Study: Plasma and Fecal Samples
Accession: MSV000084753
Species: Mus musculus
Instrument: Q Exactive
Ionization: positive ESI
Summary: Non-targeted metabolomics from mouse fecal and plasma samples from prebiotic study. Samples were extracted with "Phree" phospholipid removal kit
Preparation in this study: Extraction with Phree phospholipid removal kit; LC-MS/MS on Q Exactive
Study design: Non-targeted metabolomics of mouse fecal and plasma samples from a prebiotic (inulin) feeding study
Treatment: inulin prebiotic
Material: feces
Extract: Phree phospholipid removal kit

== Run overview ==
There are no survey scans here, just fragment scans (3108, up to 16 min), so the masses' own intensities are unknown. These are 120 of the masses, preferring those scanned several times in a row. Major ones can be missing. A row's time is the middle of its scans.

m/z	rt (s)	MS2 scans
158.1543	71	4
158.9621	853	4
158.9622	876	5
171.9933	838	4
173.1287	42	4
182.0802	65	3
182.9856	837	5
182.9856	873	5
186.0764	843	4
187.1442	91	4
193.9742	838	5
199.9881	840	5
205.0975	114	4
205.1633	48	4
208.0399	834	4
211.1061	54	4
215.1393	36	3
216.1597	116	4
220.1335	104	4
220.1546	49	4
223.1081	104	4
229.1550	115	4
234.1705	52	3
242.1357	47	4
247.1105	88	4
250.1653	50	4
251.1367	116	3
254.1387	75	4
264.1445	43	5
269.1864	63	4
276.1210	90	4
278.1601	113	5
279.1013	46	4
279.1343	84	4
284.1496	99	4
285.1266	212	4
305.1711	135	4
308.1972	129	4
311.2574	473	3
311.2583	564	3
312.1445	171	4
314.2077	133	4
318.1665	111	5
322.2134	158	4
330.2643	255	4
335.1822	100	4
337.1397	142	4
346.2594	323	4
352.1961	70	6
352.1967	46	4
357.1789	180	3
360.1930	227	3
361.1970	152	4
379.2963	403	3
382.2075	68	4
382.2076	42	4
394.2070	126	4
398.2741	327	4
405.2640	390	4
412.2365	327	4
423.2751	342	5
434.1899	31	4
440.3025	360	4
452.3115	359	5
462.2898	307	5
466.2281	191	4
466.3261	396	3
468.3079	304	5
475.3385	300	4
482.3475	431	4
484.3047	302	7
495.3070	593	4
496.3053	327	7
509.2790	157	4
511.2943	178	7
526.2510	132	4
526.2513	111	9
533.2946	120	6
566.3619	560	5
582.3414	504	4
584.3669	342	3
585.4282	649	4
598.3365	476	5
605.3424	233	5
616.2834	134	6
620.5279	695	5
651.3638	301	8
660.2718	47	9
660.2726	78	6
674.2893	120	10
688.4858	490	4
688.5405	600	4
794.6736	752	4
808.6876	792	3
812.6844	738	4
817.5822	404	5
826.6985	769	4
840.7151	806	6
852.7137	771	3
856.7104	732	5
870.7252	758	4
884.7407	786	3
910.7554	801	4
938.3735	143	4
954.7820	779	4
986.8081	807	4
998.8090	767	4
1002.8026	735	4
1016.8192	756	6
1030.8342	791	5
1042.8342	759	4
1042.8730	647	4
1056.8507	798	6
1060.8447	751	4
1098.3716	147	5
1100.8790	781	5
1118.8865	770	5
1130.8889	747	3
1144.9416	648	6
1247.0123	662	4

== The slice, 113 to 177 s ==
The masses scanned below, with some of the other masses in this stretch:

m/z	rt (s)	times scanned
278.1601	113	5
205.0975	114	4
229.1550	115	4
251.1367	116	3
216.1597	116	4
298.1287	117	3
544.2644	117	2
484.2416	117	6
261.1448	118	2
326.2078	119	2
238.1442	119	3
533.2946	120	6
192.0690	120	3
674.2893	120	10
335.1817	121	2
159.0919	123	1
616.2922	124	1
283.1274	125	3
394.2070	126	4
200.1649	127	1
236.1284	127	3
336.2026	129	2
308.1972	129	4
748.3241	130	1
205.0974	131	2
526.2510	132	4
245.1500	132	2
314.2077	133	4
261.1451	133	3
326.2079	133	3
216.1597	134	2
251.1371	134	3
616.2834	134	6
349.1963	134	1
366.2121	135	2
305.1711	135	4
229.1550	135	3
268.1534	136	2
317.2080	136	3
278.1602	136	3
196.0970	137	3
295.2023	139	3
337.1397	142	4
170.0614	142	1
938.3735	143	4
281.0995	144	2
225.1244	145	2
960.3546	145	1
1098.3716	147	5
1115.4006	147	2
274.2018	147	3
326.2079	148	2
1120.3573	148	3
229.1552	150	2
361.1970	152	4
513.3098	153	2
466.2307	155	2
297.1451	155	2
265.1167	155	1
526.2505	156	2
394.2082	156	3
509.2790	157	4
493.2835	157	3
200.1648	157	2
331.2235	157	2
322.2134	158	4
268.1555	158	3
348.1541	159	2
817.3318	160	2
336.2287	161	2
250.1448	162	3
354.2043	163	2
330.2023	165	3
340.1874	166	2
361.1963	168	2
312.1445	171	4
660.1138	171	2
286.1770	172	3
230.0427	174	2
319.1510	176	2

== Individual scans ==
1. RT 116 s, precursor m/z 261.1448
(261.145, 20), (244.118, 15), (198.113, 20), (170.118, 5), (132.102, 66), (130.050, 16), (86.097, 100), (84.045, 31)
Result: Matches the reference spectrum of gamma-Glutamylleucine. Formula C11H20N2O5, ion [M+H]+, structure CC(C)CC(N=C(O)CCC(N)C(=O)O)C(=O)O. No standard was run, so an isomer is possible. Belongs to Organic acids and derivatives / Carboxylic acids and derivatives.
Assigned peaks: 84.045 = C4H6NO+; 86.097 = C5H12N+; 130.050 = C5H8NO3+; 132.102 = C6H14NO2+; 170.118 = C9H16NO2+ (loss of C2H5NO3); 198.113 = C10H16NO3+ (loss of CH5NO2); 244.118 = C11H18NO5+ (loss of NH3); 261.145 = C11H21N2O5+ (precursor)

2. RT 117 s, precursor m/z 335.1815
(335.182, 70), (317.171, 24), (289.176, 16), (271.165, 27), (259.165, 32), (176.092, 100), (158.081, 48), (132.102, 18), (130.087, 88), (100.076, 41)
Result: C14H27N2O7+; most likely C14H26N2O7 as [M+H]+. No structure assigned. Class: Carboxylic acids and derivatives.
Assigned peaks: 100.076 = C5H10NO+; 130.087 = C6H12NO2+; 132.102 = C6H14NO2+; 158.081 = C7H12NO3+; 176.092 = C7H14NO4+; 259.165 = C12H23N2O4+ (loss of C2H4O3); 271.165 = C13H23N2O4+ (loss of CH2O2 + H2O); 289.176 = C13H25N2O5+ (loss of CH2O2); 317.171 = C14H25N2O6+ (loss of H2O); 335.182 = C14H27N2O7+ (precursor)

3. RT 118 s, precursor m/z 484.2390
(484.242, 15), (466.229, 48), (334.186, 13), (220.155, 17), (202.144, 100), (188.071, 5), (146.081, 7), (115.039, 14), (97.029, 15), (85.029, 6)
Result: Ion formula probably C20H38NO12+.
Assigned peaks: 85.029 = C4H5O2+; 97.029 = C5H5O2+; 115.039 = C5H7O3+; 146.081 = C6H12NO3+; 188.071 = C11H10NO2+; 202.144 = C10H20NO3+; 220.155 = C10H22NO4+; 334.186 = C15H28NO7+; 466.229 = C20H36NO11+ (loss of H2O); 484.242 = C20H38NO12+ (precursor)

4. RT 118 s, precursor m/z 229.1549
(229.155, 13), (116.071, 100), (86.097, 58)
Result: C11H21N2O3+; most likely C11H20N2O3 as [M+H]+. No structure assigned. Class: Carboxylic acids and derivatives.
Assigned peaks: 86.097 = C5H12N+; 116.071 = C5H10NO2+; 229.155 = C11H21N2O3+ (precursor)
Chance of each structure for C11H20N2O3 [M+H]+: 0.29 H-Ile-Pro-OH, CCC(C)C(N)C(=O)N1CCCC1C(=O)O; 0.17 Leucylproline, CC(C)CC(N)C(=O)N1CCCC1C(=O)O; 0.54 something else

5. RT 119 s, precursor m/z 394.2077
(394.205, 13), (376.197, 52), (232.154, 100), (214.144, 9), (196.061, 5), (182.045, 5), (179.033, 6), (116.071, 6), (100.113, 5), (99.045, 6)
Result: Ion formula probably C17H32NO9+.
Assigned peaks: 99.045 = C5H7O2+; 100.113 = C6H14N+; 116.071 = C5H10NO2+; 179.033 = C9H7O4+; 182.045 = C8H8NO4+; 196.061 = C9H10NO4+; 214.144 = C11H20NO3+; 232.154 = C11H22NO4+; 376.197 = C17H30NO8+ (loss of H2O); 394.205 = C17H32NO9+ (precursor)

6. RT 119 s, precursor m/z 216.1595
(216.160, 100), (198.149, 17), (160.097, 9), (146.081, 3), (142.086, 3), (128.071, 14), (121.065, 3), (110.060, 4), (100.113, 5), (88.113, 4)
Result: Ion formula C11H22NO3+; adduct and structure open.
Assigned peaks: 88.113 = C5H14N+; 100.113 = C6H14N+; 110.060 = C6H8NO+; 121.065 = C8H9O+; 128.071 = C6H10NO2+ (loss of C5H12O); 142.086 = C7H12NO2+ (loss of C4H10O); 146.081 = C6H12NO3+ (loss of C5H10); 160.097 = C7H14NO3+ (loss of C4H8); 198.149 = C11H20NO2+ (loss of H2O); 216.160 = C11H22NO3+ (precursor)

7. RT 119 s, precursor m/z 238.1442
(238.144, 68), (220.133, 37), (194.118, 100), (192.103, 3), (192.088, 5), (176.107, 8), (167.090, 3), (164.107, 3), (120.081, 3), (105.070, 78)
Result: C13H20NO3+; most likely C13H19NO3 as [M+H]+. No structure assigned.
Assigned peaks: 105.070 = C8H9+; 176.107 = C11H14NO+ (loss of C2H6O2); 194.118 = C11H16NO2+ (loss of C2H4O); 220.133 = C13H18NO2+ (loss of H2O); 238.144 = C13H20NO3+ (precursor)

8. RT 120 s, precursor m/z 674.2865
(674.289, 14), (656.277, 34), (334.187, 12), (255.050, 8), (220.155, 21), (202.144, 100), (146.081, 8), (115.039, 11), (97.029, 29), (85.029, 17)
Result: Formula C27H47NO18 ([M+H]+), rings plus double bonds: 5. No structure assigned.
Assigned peaks: 85.029 = C4H5O2+; 97.029 = C5H5O2+; 115.039 = C5H7O3+; 146.081 = C6H12NO3+; 202.144 = C10H20NO3+; 220.155 = C10H22NO4+; 255.050 = C11H11O7+; 334.187 = C15H28NO7+; 656.277 = C27H46NO17+ (loss of H2O); 674.289 = C27H48NO18+ (precursor)

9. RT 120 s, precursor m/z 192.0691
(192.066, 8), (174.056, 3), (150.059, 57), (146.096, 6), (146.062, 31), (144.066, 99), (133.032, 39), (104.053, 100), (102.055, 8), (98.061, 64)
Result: Level 2: N-acetyl-dl-methionine | C7H13NO3S | [M+H]+ | C(CC(NC(C)=O)C(=O)O)SC Could also be CCCC(=O)NC(CS)C(=O)O. Class: Carboxylic acids and derivatives.
Assigned peaks: 98.061 = C5H8NO+ (loss of C2H6O2S); 102.055 = C4H8NO2+ (loss of C3H6OS); 104.053 = C4H10NS+ (loss of C3H4O3); 133.032 = C5H9O2S+ (loss of C2H5NO); 144.066 = C6H10NO3+ (loss of CH4S); 150.059 = C5H12NO2S+ (loss of C2H2O)

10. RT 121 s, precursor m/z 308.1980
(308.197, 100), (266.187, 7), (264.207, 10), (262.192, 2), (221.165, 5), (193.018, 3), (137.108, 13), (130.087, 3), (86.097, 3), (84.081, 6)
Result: C16H26N3O3+; most likely C16H25N3O3 as [M+H]+. No structure assigned. Class: Carboxylic acids and derivatives.
Assigned peaks: 84.081 = C5H10N+; 86.097 = C5H12N+; 130.087 = C6H12NO2+; 137.108 = C8H13N2+; 221.165 = C13H21N2O+ (loss of C3H5NO2); 262.192 = C15H24N3O+ (loss of CH2O2); 264.207 = C15H26N3O+ (loss of CO2); 266.187 = C14H24N3O2+ (loss of C2H2O); 308.197 = C16H26N3O3+ (precursor)
Chance of each structure for C16H25N3O3 [M+H]+: 0.15 CC(=O)NC(CCCCNCCCc1cccnc1)C(=O)O (in silico); 0.03 CC(=O)NC(CCCCN=c1cc(C)n(C)c(C)c1)C(=O)O (in silico); 0.82 something else

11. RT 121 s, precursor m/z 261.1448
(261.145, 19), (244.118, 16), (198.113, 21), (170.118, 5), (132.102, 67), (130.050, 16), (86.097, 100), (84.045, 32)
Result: [M+H]+, C11H20N2O5, CC(C)CC(N=C(O)CCC(N)C(=O)O)C(=O)O, gamma-Glutamylleucine [level 2] Isomers are not excluded. Belongs to Carboxylic acids and derivatives.
Assigned peaks: 84.045 = C4H6NO+; 86.097 = C5H12N+; 130.050 = C5H8NO3+; 132.102 = C6H14NO2+; 170.118 = C9H16NO2+ (loss of C2H5NO3); 198.113 = C10H16NO3+ (loss of CH5NO2); 244.118 = C11H18NO5+ (loss of NH3); 261.145 = C11H21N2O5+ (precursor)

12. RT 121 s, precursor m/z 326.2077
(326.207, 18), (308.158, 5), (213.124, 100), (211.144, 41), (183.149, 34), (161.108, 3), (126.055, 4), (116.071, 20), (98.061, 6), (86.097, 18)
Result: C16H28N3O4+; most likely C16H27N3O4 as [M+H]+. No structure assigned. Class: Polypeptides.
Assigned peaks: 86.097 = C5H12N+; 98.061 = C5H8NO+; 116.071 = C5H10NO2+; 126.055 = C6H8NO2+; 183.149 = C10H19N2O+; 211.144 = C11H19N2O2+; 213.124 = C10H17N2O3+; 326.207 = C16H28N3O4+ (precursor)
Chance of each structure for C16H27N3O4 [M+H]+: 0.47 Ile-Pro-Pro, CCC(C)C(N)C(=O)N1CCCC1C(=O)N1CCCC1C(=O)O; 0.32 Leu-Pro-Pro, CC(C)CC(N)C(=O)N1CCCC1C(=O)N1CCCC1C(=O)O; 0.21 something else

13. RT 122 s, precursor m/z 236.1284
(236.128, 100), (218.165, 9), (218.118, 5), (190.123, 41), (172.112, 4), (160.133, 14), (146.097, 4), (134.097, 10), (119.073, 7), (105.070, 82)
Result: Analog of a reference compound (CC(O)C(NCCc1ccccc1)C(=O)O); mass difference +12.0000, +C. Likely C13H17NO3, observed as [M+H]+. The link is tentative.
Assigned peaks: 105.070 = C8H9+; 146.097 = C10H12N+ (loss of C3H6O3); 172.112 = C12H14N+ (loss of CH2O2 + H2O); 190.123 = C12H16NO+ (loss of CH2O2); 218.118 = C13H16NO2+ (loss of H2O); 236.128 = C13H18NO3+ (precursor)

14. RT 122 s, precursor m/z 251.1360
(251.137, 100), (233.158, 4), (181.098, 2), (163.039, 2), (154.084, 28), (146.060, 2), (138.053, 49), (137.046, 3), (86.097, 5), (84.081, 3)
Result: Appears at about the same time as scan 4, and the two masses fit one molecule, C11H20N2O3, as [M+H]+ there and [M+Na]+ here. The ion is then C11H20N2NaO3+.
Assigned peaks: 84.081 = C5H10N+; 86.097 = C5H12N+; 138.053 = C5H9NNaO2+; 154.084 = C6H13NNaO2+ (loss of C5H7NO); 251.137 = C11H20N2NaO3+ (precursor)
Chance of each structure for C11H20N2O3 [M+Na]+: 0.14 Leucylproline, CC(C)CC(N)C(=O)N1CCCC1C(=O)O; 0.08 H-Ile-Pro-OH, CCC(C)C(N)C(=O)N1CCCC1C(=O)O; 0.06 Pro-ile, CCC(C)C(NC(=O)C1CCCN1)C(=O)O; 0.72 something else

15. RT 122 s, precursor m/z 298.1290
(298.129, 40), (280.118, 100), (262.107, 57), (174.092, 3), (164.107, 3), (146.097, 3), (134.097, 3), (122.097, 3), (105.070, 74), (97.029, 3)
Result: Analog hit: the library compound | OCC(O)CNCC(O)c1ccccc1 | [M+H]+ | delta +86.0004 | +C3H2O3. So [M+H]+ of C14H19NO6. The link is tentative.
Assigned peaks: 105.070 = C8H9+; 134.097 = C9H12N+; 146.097 = C10H12N+; 262.107 = C14H16NO4+ (loss of 2 H2O); 280.118 = C14H18NO5+ (loss of H2O); 298.129 = C14H20NO6+ (precursor)

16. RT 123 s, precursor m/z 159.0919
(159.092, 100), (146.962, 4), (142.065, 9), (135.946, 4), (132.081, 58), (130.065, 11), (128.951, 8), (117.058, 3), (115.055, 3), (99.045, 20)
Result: Ion formula C10H11N2+; adduct and structure open.
Assigned peaks: 115.055 = C9H7+ (loss of CH4N2); 130.065 = C9H8N+ (loss of CH3N); 132.081 = C9H10N+ (loss of HCN); 142.065 = C10H8N+ (loss of NH3); 159.092 = C10H11N2+ (precursor)

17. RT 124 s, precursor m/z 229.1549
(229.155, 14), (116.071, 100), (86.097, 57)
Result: C11H21N2O3+; most likely C11H20N2O3 as [M+H]+. No structure assigned. Class: Carboxylic acids and derivatives.
Assigned peaks: 86.097 = C5H12N+; 116.071 = C5H10NO2+; 229.155 = C11H21N2O3+ (precursor)
Chance of each structure for C11H20N2O3 [M+H]+: 0.29 H-Ile-Pro-OH, CCC(C)C(N)C(=O)N1CCCC1C(=O)O; 0.17 Leucylproline, CC(C)CC(N)C(=O)N1CCCC1C(=O)O; 0.54 something else

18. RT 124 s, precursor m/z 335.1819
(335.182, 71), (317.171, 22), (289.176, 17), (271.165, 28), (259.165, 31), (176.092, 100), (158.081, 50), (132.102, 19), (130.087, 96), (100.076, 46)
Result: C14H27N2O7+; most likely C14H26N2O7 as [M+H]+. No structure assigned. Class: Carboxylic acids and derivatives.
Assigned peaks: 100.076 = C5H10NO+; 130.087 = C6H12NO2+; 132.102 = C6H14NO2+; 158.081 = C7H12NO3+; 176.092 = C7H14NO4+; 259.165 = C12H23N2O4+ (loss of C2H4O3); 271.165 = C13H23N2O4+ (loss of CH2O2 + H2O); 289.176 = C13H25N2O5+ (loss of CH2O2); 317.171 = C14H25N2O6+ (loss of H2O); 335.182 = C14H27N2O7+ (precursor)

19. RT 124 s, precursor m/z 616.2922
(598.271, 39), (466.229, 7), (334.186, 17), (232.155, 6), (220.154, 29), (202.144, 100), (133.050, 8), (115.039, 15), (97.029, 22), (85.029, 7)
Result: Fragments with one fitting formula: 115.039 C5H7O3+, 97.029 C5H5O2+, 85.029 C4H5O2+. No confident formula. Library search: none.

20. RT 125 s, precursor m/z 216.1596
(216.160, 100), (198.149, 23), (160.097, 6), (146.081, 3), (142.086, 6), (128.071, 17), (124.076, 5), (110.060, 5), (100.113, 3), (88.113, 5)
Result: C11H22NO3+; most likely C11H21NO3 as [M+H]+. No structure assigned.
Assigned peaks: 88.113 = C5H14N+; 100.113 = C6H14N+; 110.060 = C6H8NO+; 128.071 = C6H10NO2+ (loss of C5H12O); 142.086 = C7H12NO2+ (loss of C4H10O); 146.081 = C6H12NO3+ (loss of C5H10); 160.097 = C7H14NO3+ (loss of C4H8); 198.149 = C11H20NO2+ (loss of H2O); 216.160 = C11H22NO3+ (precursor)

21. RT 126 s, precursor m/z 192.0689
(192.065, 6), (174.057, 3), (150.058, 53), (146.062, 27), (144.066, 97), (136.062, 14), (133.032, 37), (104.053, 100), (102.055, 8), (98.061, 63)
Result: [M+H]+, C7H13NO3S, CSCCC(NC(C)=O)C(=O)O, N-acetyl-dl-methionine [level 2] Ambiguous: CCCC(=O)NC(CS)C(=O)O fits too. (Carboxylic acids and derivatives).
Assigned peaks: 98.061 = C5H8NO+ (loss of C2H6O2S); 102.055 = C4H8NO2+ (loss of C3H6OS); 104.053 = C4H10NS+ (loss of C3H4O3); 133.032 = C5H9O2S+ (loss of C2H5NO); 144.066 = C6H10NO3+ (loss of CH4S); 150.058 = C5H12NO2S+ (loss of C2H2O)

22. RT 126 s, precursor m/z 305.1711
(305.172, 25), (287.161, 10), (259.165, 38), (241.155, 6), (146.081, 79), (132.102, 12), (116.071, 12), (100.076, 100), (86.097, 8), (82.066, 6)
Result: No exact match. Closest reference: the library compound, CC(NC(C(=O)O)C(C)O)C(=O)O ([M+H]+ 192.0866), shifted by +113.0841 (+C6H11NO). That gives C13H24N2O6 ([M+H]+). The link is tentative.
Assigned peaks: 82.066 = C5H8N+; 100.076 = C5H10NO+; 146.081 = C6H12NO3+; 241.155 = C12H21N2O3+ (loss of CH2O2 + H2O); 259.165 = C12H23N2O4+ (loss of CH2O2); 287.161 = C13H23N2O5+ (loss of H2O); 305.172 = C13H25N2O6+ (precursor)

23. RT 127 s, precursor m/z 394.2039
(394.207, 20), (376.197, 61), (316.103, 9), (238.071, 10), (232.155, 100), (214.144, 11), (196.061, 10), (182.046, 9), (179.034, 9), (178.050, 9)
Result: Formula candidates: C21H32NO4S+ 0.56. If right, neutral C21H31NO4S, [M+H]+. Under C21H32NO4S+: fragments: 376.197 C21H30NO3S+, 232.155 C11H22NO4+, 214.144 C11H20NO3+, 196.061 C9H10NO4+, 182.046 C8H8NO4+, 179.034 C9H7O4+, 178.050 C9H8NO3+. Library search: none.

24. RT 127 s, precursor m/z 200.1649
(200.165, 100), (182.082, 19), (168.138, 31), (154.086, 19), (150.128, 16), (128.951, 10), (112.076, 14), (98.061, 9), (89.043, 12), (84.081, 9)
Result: Ion formula C11H22NO2+; adduct and structure open.
Assigned peaks: 84.081 = C5H10N+; 98.061 = C5H8NO+; 112.076 = C6H10NO+ (loss of C5H12O); 150.128 = C10H16N+; 168.138 = C10H18NO+ (loss of CH4O); 200.165 = C11H22NO2+ (precursor)

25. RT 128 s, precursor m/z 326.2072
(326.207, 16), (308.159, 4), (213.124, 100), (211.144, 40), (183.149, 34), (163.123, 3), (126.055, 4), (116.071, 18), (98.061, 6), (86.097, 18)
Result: C16H28N3O4+; most likely C16H27N3O4 as [M+H]+. No structure assigned. Class: Polypeptides.
Assigned peaks: 86.097 = C5H12N+; 98.061 = C5H8NO+; 116.071 = C5H10NO2+; 183.149 = C10H19N2O+; 211.144 = C11H19N2O2+; 213.124 = C10H17N2O3+; 326.207 = C16H28N3O4+ (precursor)
Chance of each structure for C16H27N3O4 [M+H]+: 0.47 Ile-Pro-Pro, CCC(C)C(N)C(=O)N1CCCC1C(=O)N1CCCC1C(=O)O; 0.32 Leu-Pro-Pro, CC(C)CC(N)C(=O)N1CCCC1C(=O)N1CCCC1C(=O)O; 0.21 something else

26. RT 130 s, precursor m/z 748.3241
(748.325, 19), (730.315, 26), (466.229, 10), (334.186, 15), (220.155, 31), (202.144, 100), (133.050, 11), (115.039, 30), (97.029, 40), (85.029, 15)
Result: Precursor loses H2O to 730.315. Formula candidates: C30H54NO20+ 0.86. If right, neutral C30H53NO20, [M+H]+. Under C30H54NO20+: assigned product ions: 730.315 C30H52NO19+, 466.229 C20H36NO11+, 334.186 C15H28NO7+, 220.155 C10H22NO4+, 202.144 C10H20NO3+, 133.050 C5H9O4+, 115.039 C5H7O3+, 97.029 C5H5O2+, 85.029 C4H5O2+. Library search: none.

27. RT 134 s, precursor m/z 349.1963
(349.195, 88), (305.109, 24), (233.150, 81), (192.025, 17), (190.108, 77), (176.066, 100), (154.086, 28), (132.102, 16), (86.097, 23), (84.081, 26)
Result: Fragments with one fitting formula: 132.102 C6H14NO2+, 86.097 C5H12N+, 84.081 C5H10N+. Often a marker: 86.097 (leucine or isoleucine immonium), 84.081 (lysine or pipecolate immonium); isomers are possible. No confident formula. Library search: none.

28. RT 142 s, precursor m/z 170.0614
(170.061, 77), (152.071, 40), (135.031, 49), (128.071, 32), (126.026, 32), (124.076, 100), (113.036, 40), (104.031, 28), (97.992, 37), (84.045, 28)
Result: No confident formula. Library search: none.

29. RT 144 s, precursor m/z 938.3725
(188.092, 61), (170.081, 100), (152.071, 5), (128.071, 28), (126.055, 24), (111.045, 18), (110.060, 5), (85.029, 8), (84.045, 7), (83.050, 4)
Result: Fragments with one fitting formula: 128.071 C6H10NO2+, 126.055 C6H8NO2+, 111.045 C6H7O2+, 110.060 C6H8NO+, 85.029 C4H5O2+, 84.045 C4H6NO+. No confident formula. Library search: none.

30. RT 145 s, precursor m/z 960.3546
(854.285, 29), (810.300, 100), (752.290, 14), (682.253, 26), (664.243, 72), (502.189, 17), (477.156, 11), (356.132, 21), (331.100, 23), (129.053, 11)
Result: No confident formula. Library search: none.

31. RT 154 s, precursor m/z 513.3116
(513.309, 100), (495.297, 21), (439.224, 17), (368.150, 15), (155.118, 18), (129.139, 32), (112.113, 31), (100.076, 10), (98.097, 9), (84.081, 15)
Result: Fragments with one fitting formula: 155.118 C8H15N2O+, 129.139 C7H17N2+, 112.113 C7H14N+, 100.076 C5H10NO+, 98.097 C6H12N+, 84.081 C5H10N+. Often a marker: 84.081 (lysine or pipecolate immonium); isomers are possible. No confident formula. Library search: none.

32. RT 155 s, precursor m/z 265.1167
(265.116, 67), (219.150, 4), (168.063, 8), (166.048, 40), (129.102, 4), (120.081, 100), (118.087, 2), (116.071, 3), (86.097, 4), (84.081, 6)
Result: Fragments with one fitting formula: 120.081 C8H10N+, 84.081 C5H10N+. Often a marker: 120.081 (phenylalanine immonium); isomers are possible. No confident formula. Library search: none.

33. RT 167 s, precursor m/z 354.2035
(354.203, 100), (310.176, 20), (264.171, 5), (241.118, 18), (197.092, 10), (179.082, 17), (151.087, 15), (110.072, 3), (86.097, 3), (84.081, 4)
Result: Ion formula probably C17H28N3O5+.
Assigned peaks: 84.081 = C5H10N+; 86.097 = C5H12N+; 110.072 = C5H8N3+; 151.087 = C8H11N2O+; 179.082 = C9H11N2O2+; 197.092 = C9H13N2O3+; 241.118 = C11H17N2O4+; 264.171 = C14H22N3O2+ (loss of C3H6O3); 310.176 = C15H24N3O4+ (loss of C2H4O); 354.203 = C17H28N3O5+ (precursor)

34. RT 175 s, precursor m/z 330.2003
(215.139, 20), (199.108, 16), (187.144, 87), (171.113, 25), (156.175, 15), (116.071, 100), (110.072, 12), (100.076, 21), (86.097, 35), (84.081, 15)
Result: Fragments with one fitting formula: 116.071 C5H10NO2+, 100.076 C5H10NO+, 86.097 C5H12N+, 84.081 C5H10N+. Often a marker: 86.097 (leucine or isoleucine immonium); isomers are possible. No confident formula. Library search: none.

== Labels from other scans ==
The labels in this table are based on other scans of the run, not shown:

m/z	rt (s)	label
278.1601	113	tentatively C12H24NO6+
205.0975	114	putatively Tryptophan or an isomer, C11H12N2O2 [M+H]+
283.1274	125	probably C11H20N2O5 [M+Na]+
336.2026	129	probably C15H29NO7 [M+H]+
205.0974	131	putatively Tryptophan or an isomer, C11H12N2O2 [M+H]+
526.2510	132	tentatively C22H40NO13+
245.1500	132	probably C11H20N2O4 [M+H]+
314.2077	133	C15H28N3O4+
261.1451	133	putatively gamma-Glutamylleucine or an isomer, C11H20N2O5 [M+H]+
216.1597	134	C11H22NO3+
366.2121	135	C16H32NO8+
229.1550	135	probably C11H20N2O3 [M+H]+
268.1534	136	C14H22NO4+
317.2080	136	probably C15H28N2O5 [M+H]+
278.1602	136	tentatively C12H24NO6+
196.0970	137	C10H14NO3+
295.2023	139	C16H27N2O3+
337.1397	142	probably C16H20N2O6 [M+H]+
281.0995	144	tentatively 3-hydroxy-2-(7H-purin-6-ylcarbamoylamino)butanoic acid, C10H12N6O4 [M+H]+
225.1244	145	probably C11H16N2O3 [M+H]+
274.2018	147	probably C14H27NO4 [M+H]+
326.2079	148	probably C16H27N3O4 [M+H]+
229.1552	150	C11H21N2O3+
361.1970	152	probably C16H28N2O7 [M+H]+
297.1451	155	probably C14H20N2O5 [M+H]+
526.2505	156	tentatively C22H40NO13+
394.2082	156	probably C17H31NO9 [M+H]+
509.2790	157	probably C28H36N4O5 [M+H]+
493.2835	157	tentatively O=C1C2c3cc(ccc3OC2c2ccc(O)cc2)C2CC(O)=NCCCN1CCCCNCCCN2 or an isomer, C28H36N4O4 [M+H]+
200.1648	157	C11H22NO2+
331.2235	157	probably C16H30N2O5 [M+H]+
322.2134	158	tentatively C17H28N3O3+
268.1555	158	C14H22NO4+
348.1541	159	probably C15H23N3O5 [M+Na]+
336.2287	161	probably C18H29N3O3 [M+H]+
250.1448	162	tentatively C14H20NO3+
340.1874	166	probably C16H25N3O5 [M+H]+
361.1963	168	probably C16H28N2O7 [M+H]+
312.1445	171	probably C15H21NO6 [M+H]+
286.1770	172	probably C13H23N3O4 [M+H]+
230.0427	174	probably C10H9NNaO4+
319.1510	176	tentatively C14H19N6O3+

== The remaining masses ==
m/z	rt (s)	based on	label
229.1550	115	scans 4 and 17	probably C11H20N2O3 [M+H]+
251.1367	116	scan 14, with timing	probably [M+Na]+ of the molecule that gives 229.1550 (C11H20N2O3)
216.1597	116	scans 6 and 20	probably C11H21NO3 [M+H]+
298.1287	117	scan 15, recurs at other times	probably C14H19NO6 [M+H]+ (perhaps background, or a peak's tail)
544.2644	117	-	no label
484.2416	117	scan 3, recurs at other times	tentatively C20H38NO12+ (perhaps background, or a peak's tail)
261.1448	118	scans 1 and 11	putatively gamma-Glutamylleucine or an isomer, C11H20N2O5 [M+H]+
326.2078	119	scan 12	probably C16H27N3O4 [M+H]+
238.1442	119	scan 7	probably C13H19NO3 [M+H]+
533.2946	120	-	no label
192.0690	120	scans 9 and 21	putatively N-acetyl-dl-methionine or an isomer, C7H13NO3S [M+H]+
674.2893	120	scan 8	probably C27H47NO18 [M+H]+
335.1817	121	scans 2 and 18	probably C14H26N2O7 [M+H]+
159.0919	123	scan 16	C10H11N2+
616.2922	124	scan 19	no label
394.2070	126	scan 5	tentatively C17H32NO9+
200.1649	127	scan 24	C11H22NO2+
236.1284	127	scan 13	probably C13H17NO3 [M+H]+
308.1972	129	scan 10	probably C16H25N3O3 [M+H]+
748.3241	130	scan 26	no label
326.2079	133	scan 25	probably C16H27N3O4 [M+H]+
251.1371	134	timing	probably [M+Na]+ of the molecule that gives 229.1550 (C11H20N2O3)
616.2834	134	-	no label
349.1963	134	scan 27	no label
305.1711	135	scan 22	probably C13H24N2O6 [M+H]+
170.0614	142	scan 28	no label
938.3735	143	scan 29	no label
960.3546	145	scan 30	no label
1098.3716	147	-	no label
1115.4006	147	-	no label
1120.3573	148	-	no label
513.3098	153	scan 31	no label
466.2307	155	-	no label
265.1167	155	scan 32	no label
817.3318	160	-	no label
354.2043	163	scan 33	tentatively C17H28N3O5+
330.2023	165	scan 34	no label
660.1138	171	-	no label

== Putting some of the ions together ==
- At 115 s, 2 masses probably come from one molecule, C11H20N2O3: 229.1550 [M+H]+ and 251.1367 [M+Na]+.
- At 135 s, 2 masses probably come from one molecule, C11H20N2O3: 229.1550 [M+H]+ and 251.1371 [M+Na]+.